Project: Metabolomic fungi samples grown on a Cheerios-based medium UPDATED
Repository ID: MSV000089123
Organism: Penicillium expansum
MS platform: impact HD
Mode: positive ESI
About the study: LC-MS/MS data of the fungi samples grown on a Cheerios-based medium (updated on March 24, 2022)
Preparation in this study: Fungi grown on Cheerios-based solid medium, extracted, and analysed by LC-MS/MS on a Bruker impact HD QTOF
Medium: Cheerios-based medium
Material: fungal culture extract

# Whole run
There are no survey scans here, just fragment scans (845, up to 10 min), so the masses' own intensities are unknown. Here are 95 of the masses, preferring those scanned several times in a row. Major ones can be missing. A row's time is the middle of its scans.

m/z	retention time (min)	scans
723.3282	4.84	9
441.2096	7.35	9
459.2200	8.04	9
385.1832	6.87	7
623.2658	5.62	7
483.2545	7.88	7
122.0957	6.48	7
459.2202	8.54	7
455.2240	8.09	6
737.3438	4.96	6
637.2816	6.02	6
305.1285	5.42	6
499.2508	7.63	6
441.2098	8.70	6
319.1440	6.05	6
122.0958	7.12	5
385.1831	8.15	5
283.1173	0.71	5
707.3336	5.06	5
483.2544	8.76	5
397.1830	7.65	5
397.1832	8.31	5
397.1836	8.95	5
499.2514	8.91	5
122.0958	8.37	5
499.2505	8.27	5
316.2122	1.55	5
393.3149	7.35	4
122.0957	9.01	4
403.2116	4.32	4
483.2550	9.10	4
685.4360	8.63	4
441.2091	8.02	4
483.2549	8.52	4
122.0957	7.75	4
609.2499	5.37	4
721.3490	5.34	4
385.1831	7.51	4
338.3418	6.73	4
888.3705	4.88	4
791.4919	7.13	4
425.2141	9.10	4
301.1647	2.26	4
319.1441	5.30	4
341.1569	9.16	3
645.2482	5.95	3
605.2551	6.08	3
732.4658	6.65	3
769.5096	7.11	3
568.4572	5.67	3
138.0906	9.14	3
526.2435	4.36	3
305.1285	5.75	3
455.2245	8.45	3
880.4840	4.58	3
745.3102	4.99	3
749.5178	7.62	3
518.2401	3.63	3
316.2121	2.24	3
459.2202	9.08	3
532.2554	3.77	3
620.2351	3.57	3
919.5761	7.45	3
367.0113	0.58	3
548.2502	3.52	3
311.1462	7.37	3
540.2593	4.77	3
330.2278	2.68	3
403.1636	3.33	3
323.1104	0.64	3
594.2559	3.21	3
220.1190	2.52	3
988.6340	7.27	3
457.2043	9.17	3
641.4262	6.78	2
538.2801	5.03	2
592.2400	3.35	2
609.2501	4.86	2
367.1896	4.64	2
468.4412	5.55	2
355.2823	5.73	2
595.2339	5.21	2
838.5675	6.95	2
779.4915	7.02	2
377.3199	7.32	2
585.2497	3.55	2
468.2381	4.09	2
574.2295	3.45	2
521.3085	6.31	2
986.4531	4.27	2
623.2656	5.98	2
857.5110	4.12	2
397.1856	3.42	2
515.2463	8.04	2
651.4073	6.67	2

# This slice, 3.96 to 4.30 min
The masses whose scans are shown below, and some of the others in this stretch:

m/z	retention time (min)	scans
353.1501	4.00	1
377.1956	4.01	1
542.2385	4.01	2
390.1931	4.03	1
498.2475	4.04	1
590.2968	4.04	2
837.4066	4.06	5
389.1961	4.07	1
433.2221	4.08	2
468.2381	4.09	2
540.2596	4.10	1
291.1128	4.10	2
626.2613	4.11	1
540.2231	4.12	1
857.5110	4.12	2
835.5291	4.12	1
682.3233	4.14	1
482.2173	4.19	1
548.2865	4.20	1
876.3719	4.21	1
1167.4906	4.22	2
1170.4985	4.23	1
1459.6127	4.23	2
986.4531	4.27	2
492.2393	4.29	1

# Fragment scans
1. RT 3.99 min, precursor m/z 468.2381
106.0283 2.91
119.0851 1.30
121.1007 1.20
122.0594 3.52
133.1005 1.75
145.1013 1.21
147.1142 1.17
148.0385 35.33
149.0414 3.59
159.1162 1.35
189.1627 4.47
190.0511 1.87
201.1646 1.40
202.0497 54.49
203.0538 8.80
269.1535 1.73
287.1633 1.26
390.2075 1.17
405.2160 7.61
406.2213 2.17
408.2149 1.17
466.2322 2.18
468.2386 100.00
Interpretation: Ion C27H34NO6+, likely [M+H]+ of C27H33NO6; structure open.
Peak assignments: 106.0283 = C6H4NO+; 122.0594 = C7H8NO+; 148.0385 = C8H6NO2+; 189.1627 = C14H21+; 202.0497 = C11H8NO3+
Ranked candidates for C27H33NO6 [M+H]+: Pyripyropene G, CC(=O)OC1CCC2(C)C3C(O)c4c(cc(-c5cccnc5)oc4=O)OC3(C)CCC2C1(C)C (21%); 11-deacetylpyripyropene O, CC(=O)OC1CCC2(C)C3Cc4c(cc(-c5cccnc5)oc4=O)OC3(C)CCC2C1(C)CO (11%); CC(=O)OC1CC2C(C)C(C)CCC2(C)C2C(O)c3c(cc(-c4cccnc4)oc3=O)OC12C (10%); not listed (58%)

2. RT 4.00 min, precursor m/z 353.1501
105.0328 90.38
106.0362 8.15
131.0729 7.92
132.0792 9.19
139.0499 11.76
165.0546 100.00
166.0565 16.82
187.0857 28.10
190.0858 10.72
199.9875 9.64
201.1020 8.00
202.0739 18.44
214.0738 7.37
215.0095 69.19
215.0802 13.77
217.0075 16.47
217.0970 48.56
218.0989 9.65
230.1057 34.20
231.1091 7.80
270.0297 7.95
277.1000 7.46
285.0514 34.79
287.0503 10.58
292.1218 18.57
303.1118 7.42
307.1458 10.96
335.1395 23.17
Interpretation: Ion C20H21N2O4+, likely [M+H]+ of C20H20N2O4; structure open.
Peak assignments: 105.0328 = C7H5O+; 139.0499 = C6H7N2O2+; 165.0546 = C9H9O3+; 187.0857 = C11H11N2O+; 190.0858 = C11H12NO2+; 201.1020 = C12H13N2O+; 202.0739 = C11H10N2O2+•; 215.0802 = C12H11N2O2+; 217.0970 = C12H13N2O2+; 303.1118 = C19H15N2O2+; 335.1395 = C20H19N2O3+

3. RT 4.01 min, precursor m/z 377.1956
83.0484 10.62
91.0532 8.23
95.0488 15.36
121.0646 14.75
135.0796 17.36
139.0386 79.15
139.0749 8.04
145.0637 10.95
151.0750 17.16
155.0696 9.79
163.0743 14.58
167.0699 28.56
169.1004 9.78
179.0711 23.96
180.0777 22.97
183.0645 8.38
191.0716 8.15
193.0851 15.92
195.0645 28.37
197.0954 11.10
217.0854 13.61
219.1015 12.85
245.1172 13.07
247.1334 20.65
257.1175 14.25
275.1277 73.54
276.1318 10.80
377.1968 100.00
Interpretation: Ion C21H29O6+, likely [M+H]+ of C21H28O6; structure open.
Peak assignments: 83.0484 = C5H7O+; 91.0532 = C7H7+; 95.0488 = C6H7O+; 121.0646 = C8H9O+; 135.0796 = C9H11O+; 139.0386 = C7H7O3+; 139.0749 = C8H11O2+; 145.0637 = C10H9O+; 151.0750 = C9H11O2+; 155.0696 = C8H11O3+; 163.0743 = C10H11O2+; 167.0699 = C9H11O3+; 169.1004 = C13H13+; 180.0777 = C10H12O3+•; 183.0645 = C9H11O4+; 193.0851 = C11H13O3+; 195.0645 = C10H11O4+; 197.0954 = C14H13O+; 217.0854 = C13H13O3+; 219.1015 = C13H15O3+; 245.1172 = C15H17O3+; 257.1175 = C16H17O3+; 275.1277 = C16H19O4+; 377.1968 = C21H29O6+ precursor
Ranked candidates for C21H28O6 [M+H]+: CCC1OC(C)(C=CC=CC=Cc2cc(OC)c(C)c(=O)o2)C(O)C1(C)O (43%); COc1cc(=O)oc(C=CC=CC(C)=CC2(C)OC(C)C(C)(O)C2O)c1C (3%); not listed (54%)

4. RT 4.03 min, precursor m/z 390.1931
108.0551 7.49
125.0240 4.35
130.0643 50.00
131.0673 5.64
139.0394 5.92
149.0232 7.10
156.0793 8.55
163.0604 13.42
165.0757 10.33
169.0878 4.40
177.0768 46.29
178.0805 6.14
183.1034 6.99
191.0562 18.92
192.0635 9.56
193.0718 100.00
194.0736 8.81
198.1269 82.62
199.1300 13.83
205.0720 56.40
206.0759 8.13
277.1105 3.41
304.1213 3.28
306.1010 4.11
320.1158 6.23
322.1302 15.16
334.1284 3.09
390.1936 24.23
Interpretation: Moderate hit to Roquefortine C, C=CC(C)(C)C12CC3C(O)=NC(=Cc4cnc[nH]4)C(=O)N3C1Nc1ccccc12; C22H23N5O2 as [M+H]+. The formula is firmer than the structure. The isomer C=CC(C)(C)C12Cc3c(O)nc(Cc4c[nH]cn4)c(=O)n3C1Nc1ccccc12 fits about as well. (Organoheterocyclic compounds / Indoles and derivatives).
Peak assignments: 108.0551 = C5H6N3+; 130.0643 = C9H8N+; 156.0793 = C11H10N+; 163.0604 = C7H7N4O+; 165.0757 = C7H9N4O+; 191.0562 = C8H7N4O2+; 193.0718 = C8H9N4O2+; 198.1269 = C14H16N+; 205.0720 = C9H9N4O2+; 322.1302 = C17H16N5O2+; 334.1284 = C18H16N5O2+; 390.1936 = C22H24N5O2+ precursor

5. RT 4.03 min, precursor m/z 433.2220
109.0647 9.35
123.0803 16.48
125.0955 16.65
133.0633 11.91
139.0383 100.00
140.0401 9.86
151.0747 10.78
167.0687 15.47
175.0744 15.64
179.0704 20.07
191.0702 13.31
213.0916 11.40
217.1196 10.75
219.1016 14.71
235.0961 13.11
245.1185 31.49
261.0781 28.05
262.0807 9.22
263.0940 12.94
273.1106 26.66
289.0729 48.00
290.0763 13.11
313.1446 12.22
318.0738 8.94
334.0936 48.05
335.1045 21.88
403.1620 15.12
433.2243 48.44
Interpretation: Best ion formula, uncertain: C24H33O7+.
Peak assignments: 109.0647 = C7H9O+; 123.0803 = C8H11O+; 125.0955 = C8H13O+; 133.0633 = C9H9O+; 139.0383 = C7H7O3+; 151.0747 = C9H11O2+; 167.0687 = C9H11O3+; 175.0744 = C11H11O2+; 179.0704 = C10H11O3+; 191.0702 = C11H11O3+; 219.1016 = C13H15O3+; 235.0961 = C13H15O4+; 273.1106 = C16H17O4+; 433.2243 = C24H33O7+ precursor

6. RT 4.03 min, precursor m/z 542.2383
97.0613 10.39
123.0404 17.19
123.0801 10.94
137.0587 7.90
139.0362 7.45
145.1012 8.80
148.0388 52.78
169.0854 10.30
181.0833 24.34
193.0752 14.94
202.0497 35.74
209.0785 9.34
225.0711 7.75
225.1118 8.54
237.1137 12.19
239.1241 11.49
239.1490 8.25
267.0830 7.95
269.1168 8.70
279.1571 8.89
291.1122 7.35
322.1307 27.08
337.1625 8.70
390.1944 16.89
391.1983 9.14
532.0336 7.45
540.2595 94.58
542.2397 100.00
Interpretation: Ion formula C29H36NO9+; adduct and structure open. This scan alone may not settle the call.

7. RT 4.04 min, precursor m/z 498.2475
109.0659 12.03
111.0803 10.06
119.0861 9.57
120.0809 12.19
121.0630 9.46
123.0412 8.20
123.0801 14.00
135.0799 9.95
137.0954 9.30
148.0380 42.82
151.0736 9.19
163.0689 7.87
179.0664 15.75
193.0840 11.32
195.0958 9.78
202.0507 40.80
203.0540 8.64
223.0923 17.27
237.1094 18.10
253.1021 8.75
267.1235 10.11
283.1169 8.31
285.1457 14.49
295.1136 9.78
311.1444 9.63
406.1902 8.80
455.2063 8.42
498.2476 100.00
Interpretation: By mass alone: 135.0799 C9H11O+, 123.0801 C8H11O+, 120.0809 C8H10N+, 111.0803 C7H11O+. Often a marker: 120.0809 (phenylalanine immonium); isomers are possible. No formula scored well. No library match.

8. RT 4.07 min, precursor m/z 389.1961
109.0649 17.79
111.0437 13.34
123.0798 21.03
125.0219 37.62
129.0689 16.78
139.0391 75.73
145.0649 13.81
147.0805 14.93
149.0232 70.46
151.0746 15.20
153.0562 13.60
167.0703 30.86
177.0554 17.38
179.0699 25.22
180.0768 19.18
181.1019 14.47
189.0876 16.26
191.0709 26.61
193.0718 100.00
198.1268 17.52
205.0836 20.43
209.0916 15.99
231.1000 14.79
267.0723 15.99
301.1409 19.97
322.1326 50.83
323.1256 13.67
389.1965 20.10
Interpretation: Ion C22H29O6+, likely [M+H]+ of C22H28O6; structure open.
Peak assignments: 109.0649 = C7H9O+; 111.0437 = C6H7O2+; 123.0798 = C8H11O+; 125.0219 = C6H5O3+; 129.0689 = C10H9+; 139.0391 = C7H7O3+; 145.0649 = C10H9O+; 147.0805 = C10H11O+; 149.0232 = C8H5O3+; 151.0746 = C9H11O2+; 167.0703 = C9H11O3+; 179.0699 = C10H11O3+; 180.0768 = C10H12O3+•; 231.1000 = C14H15O3+; 301.1409 = C18H21O4+; 323.1256 = C20H19O4+; 389.1965 = C22H29O6+ precursor
Ranked candidates for C22H28O6 [M+H]+: 7-desmethylcitreoviridin, COc1cc(=O)oc(C=CC=CC=CC=CC2(C)OC(C)C(C)(O)C2O)c1C (44%); not listed (56%)

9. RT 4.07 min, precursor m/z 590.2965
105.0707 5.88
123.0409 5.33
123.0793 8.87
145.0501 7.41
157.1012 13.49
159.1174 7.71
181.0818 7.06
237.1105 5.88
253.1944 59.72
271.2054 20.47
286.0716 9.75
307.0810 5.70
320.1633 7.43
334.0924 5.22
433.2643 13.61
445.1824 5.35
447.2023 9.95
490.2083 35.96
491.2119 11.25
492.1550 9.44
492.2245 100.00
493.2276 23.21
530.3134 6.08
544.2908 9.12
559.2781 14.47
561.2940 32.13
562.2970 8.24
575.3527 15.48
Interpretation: By mass alone: 157.1012 C12H13+. No formula scored well. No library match.

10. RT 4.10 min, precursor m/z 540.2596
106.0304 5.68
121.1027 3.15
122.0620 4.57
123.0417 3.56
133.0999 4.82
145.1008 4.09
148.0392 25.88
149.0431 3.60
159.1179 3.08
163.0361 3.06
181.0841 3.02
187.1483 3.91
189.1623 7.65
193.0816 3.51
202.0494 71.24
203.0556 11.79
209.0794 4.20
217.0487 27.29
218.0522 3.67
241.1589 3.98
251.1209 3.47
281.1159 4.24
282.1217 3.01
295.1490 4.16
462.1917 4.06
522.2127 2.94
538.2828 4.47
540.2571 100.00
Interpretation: Ion C30H38NO8+, likely [M+H]+ of C30H37NO8; structure open. Class: Steroids and steroid derivatives.
Peak assignments: 133.0999 = C10H13+; 145.1008 = C11H13+; 148.0392 = C8H6NO2+; 187.1483 = C14H19+; 189.1623 = C14H21+; 202.0494 = C11H8NO3+; 209.0794 = C11H13O4+; 217.0487 = C12H9O4+; 241.1589 = C17H21O+; 281.1159 = C18H17O3+; 462.1917 = C27H28NO6+; 540.2571 = C30H38NO8+ precursor
Ranked candidates for C30H37NO8 [M+H]+: COCC1(C)C(OC(=O)C2CC2)CCC2(C)C1CC(O)C1(C)Oc3cc(-c4cccnc4)oc(=O)c3C(O)C21 (5%); CC(=O)OC1CC2C3(C)COC(C)(C)OC3CCC2(C)C2C(O)c3c(cc(-c4cccnc4)oc3=O)OC12C (4%); Pyripyropene Q, CCC(=O)OCC1(C)C(OC(C)=O)CCC2(C)C3C(O)c4c(cc(-c5cccnc5)oc4=O)OC3(C)CCC12 (3%); not listed (88%)

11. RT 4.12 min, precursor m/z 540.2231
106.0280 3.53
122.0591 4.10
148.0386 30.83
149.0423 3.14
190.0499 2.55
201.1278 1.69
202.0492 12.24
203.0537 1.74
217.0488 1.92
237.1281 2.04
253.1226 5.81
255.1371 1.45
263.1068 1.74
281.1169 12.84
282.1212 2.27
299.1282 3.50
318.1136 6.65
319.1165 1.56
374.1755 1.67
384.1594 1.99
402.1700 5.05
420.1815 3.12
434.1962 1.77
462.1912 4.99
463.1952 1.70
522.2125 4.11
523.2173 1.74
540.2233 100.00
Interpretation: Best ion formula, uncertain: C29H34NO9+. Class: Steroids and steroid derivatives.
Peak assignments: 106.0280 = C6H4NO+; 122.0591 = C7H8NO+; 148.0386 = C8H6NO2+; 190.0499 = C10H8NO3+; 202.0492 = C11H8NO3+; 217.0488 = C12H9O4+; 253.1226 = C17H17O2+; 255.1371 = C17H19O2+; 263.1068 = C18H15O2+; 281.1169 = C18H17O3+; 299.1282 = C18H19O4+; 374.1755 = C24H24NO3+; 402.1700 = C25H24NO4+; 434.1962 = C26H28NO5+; 462.1912 = C27H28NO6+; 522.2125 = C29H32NO8+; 540.2233 = C29H34NO9+ precursor

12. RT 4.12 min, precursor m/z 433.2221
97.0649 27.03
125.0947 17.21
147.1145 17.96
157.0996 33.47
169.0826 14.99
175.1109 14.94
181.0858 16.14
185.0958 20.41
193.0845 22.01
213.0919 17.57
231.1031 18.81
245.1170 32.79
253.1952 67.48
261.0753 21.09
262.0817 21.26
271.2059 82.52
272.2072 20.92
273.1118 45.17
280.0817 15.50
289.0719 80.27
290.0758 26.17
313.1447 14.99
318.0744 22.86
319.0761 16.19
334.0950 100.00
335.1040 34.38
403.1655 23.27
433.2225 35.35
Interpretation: Best ion formula, uncertain: C24H33O7+. This scan alone may not settle the call.

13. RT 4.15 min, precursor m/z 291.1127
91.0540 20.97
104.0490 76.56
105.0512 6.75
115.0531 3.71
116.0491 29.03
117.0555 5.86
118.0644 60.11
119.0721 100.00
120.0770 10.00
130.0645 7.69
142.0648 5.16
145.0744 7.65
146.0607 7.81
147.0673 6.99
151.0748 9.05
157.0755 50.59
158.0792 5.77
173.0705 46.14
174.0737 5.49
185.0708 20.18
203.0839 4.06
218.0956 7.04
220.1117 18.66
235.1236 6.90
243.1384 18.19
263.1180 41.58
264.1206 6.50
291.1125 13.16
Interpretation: C18H14N2O2, seen as [M+H]+. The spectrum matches Piperafizine B, O=c1[nH]c(=Cc2ccccc2)c(=O)[nH]c1=Cc1ccccc1 (MSI level 2). Class: Organoheterocyclic compounds / Diazines.
Peak assignments: 91.0540 = C7H7+ benzyl/tropylium; 104.0490 = C7H6N+; 115.0531 = C9H7+; 116.0491 = C8H6N+; 118.0644 = C8H8N+; 119.0721 = C8H9N+•; 130.0645 = C9H8N+; 142.0648 = C10H8N+; 157.0755 = C10H9N2+; 173.0705 = C10H9N2O+; 185.0708 = C11H9N2O+; 203.0839 = C16H11+; 218.0956 = C16H12N+; 220.1117 = C16H14N+; 263.1180 = C17H15N2O+; 291.1125 = C18H15N2O2+ precursor

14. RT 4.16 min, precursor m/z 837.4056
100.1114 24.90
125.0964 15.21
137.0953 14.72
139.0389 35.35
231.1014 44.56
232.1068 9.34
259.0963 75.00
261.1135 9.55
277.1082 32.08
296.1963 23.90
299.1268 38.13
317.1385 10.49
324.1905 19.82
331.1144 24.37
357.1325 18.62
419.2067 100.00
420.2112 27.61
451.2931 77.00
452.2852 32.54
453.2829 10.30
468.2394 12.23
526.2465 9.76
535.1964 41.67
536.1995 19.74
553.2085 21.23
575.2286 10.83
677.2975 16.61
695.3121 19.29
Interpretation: Possibly a dimer of the ion at 419.2067. By mass alone: 139.0389 C7H7O3+, 125.0964 C8H13O+, 100.1114 C6H14N+. No formula scored well. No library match.

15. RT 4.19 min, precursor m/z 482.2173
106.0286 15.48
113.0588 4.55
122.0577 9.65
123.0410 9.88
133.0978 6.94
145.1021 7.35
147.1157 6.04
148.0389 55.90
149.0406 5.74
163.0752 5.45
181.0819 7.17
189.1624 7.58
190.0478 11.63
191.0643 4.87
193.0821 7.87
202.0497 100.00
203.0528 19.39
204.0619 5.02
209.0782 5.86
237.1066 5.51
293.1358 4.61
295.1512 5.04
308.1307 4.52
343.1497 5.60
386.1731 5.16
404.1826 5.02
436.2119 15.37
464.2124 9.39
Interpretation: Mass differences fit CH2O2 to 436.2119. By mass alone: 147.1157 C11H15+. No formula scored well. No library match.

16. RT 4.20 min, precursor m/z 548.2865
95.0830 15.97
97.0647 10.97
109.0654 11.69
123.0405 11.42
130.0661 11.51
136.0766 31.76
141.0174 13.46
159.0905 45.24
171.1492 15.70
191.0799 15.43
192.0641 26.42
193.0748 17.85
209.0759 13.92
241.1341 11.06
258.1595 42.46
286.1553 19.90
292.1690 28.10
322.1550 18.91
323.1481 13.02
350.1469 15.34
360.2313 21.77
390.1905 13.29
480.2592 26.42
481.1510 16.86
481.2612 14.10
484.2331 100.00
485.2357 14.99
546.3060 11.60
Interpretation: Best ion formula, uncertain: C30H38N5O5+.
Peak assignments: 97.0647 = C6H9O+; 109.0654 = C7H9O+; 123.0405 = C2H7N2O4+; 141.0174 = C6H5O4+; 159.0905 = C10H11N2+; 171.1492 = C9H19N2O+; 191.0799 = C10H11N2O2+; 192.0641 = C10H10NO3+; 193.0748 = C13H9N2+; 258.1595 = C15H20N3O+; 292.1690 = C20H22NO+; 323.1481 = C18H19N4O2+; 350.1469 = C20H20N3O3+; 360.2313 = C25H30NO+; 390.1905 = C22H24N5O2+; 480.2592 = C26H34N5O4+; 484.2331 = C28H30N5O3+

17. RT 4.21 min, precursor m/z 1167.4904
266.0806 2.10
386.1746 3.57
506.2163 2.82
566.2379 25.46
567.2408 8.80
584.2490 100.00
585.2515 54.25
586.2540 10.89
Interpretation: Ion formula C62H75N2O20+; adduct and structure open. Another ion of the same compound would help confirm this. Some main peaks are unassigned, so the spectrum may be mixed.

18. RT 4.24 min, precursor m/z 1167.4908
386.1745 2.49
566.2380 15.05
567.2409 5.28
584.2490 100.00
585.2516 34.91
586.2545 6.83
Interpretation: Ion formula C62H75N2O20+; adduct and structure open. Another ion of the same compound would help confirm this. Some main peaks are unassigned, so the spectrum may be mixed.

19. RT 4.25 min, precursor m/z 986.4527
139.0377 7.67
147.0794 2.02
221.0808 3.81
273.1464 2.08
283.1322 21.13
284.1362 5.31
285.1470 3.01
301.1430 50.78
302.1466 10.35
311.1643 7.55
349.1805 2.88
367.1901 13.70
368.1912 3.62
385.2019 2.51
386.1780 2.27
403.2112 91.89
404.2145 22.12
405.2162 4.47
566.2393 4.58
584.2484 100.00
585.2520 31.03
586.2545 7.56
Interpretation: Best ion formula, uncertain: C56H60N9O8+. Another ion of the same compound would help confirm this.
Peak assignments: 139.0377 = C7H7O3+; 283.1322 = C18H19O3+; 311.1643 = C20H23O3+

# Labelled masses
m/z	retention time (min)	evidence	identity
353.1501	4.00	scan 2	probably C20H20N2O4 [M+H]+
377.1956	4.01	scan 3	probably C21H28O6 [M+H]+
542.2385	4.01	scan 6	probably C29H36NO9+
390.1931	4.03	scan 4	tentatively Roquefortine C or an isomer, C22H23N5O2 [M+H]+
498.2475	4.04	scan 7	unlabelled
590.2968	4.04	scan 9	unlabelled
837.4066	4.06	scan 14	unlabelled
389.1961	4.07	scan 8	probably C22H28O6 [M+H]+
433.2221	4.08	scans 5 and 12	tentatively C24H33O7+
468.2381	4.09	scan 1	probably C27H33NO6 [M+H]+
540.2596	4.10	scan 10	probably C30H37NO8 [M+H]+
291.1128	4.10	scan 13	putatively Piperafizine B, C18H14N2O2 [M+H]+
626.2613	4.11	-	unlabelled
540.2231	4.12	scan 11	tentatively C29H34NO9+
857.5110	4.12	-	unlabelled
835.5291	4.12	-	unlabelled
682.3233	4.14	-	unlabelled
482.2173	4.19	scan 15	unlabelled
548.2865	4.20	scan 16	tentatively C30H38N5O5+
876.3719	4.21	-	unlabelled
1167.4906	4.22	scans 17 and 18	probably C62H75N2O20+ (the spectrum may be mixed)
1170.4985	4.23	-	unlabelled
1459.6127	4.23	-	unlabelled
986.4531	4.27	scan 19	tentatively C56H60N9O8+
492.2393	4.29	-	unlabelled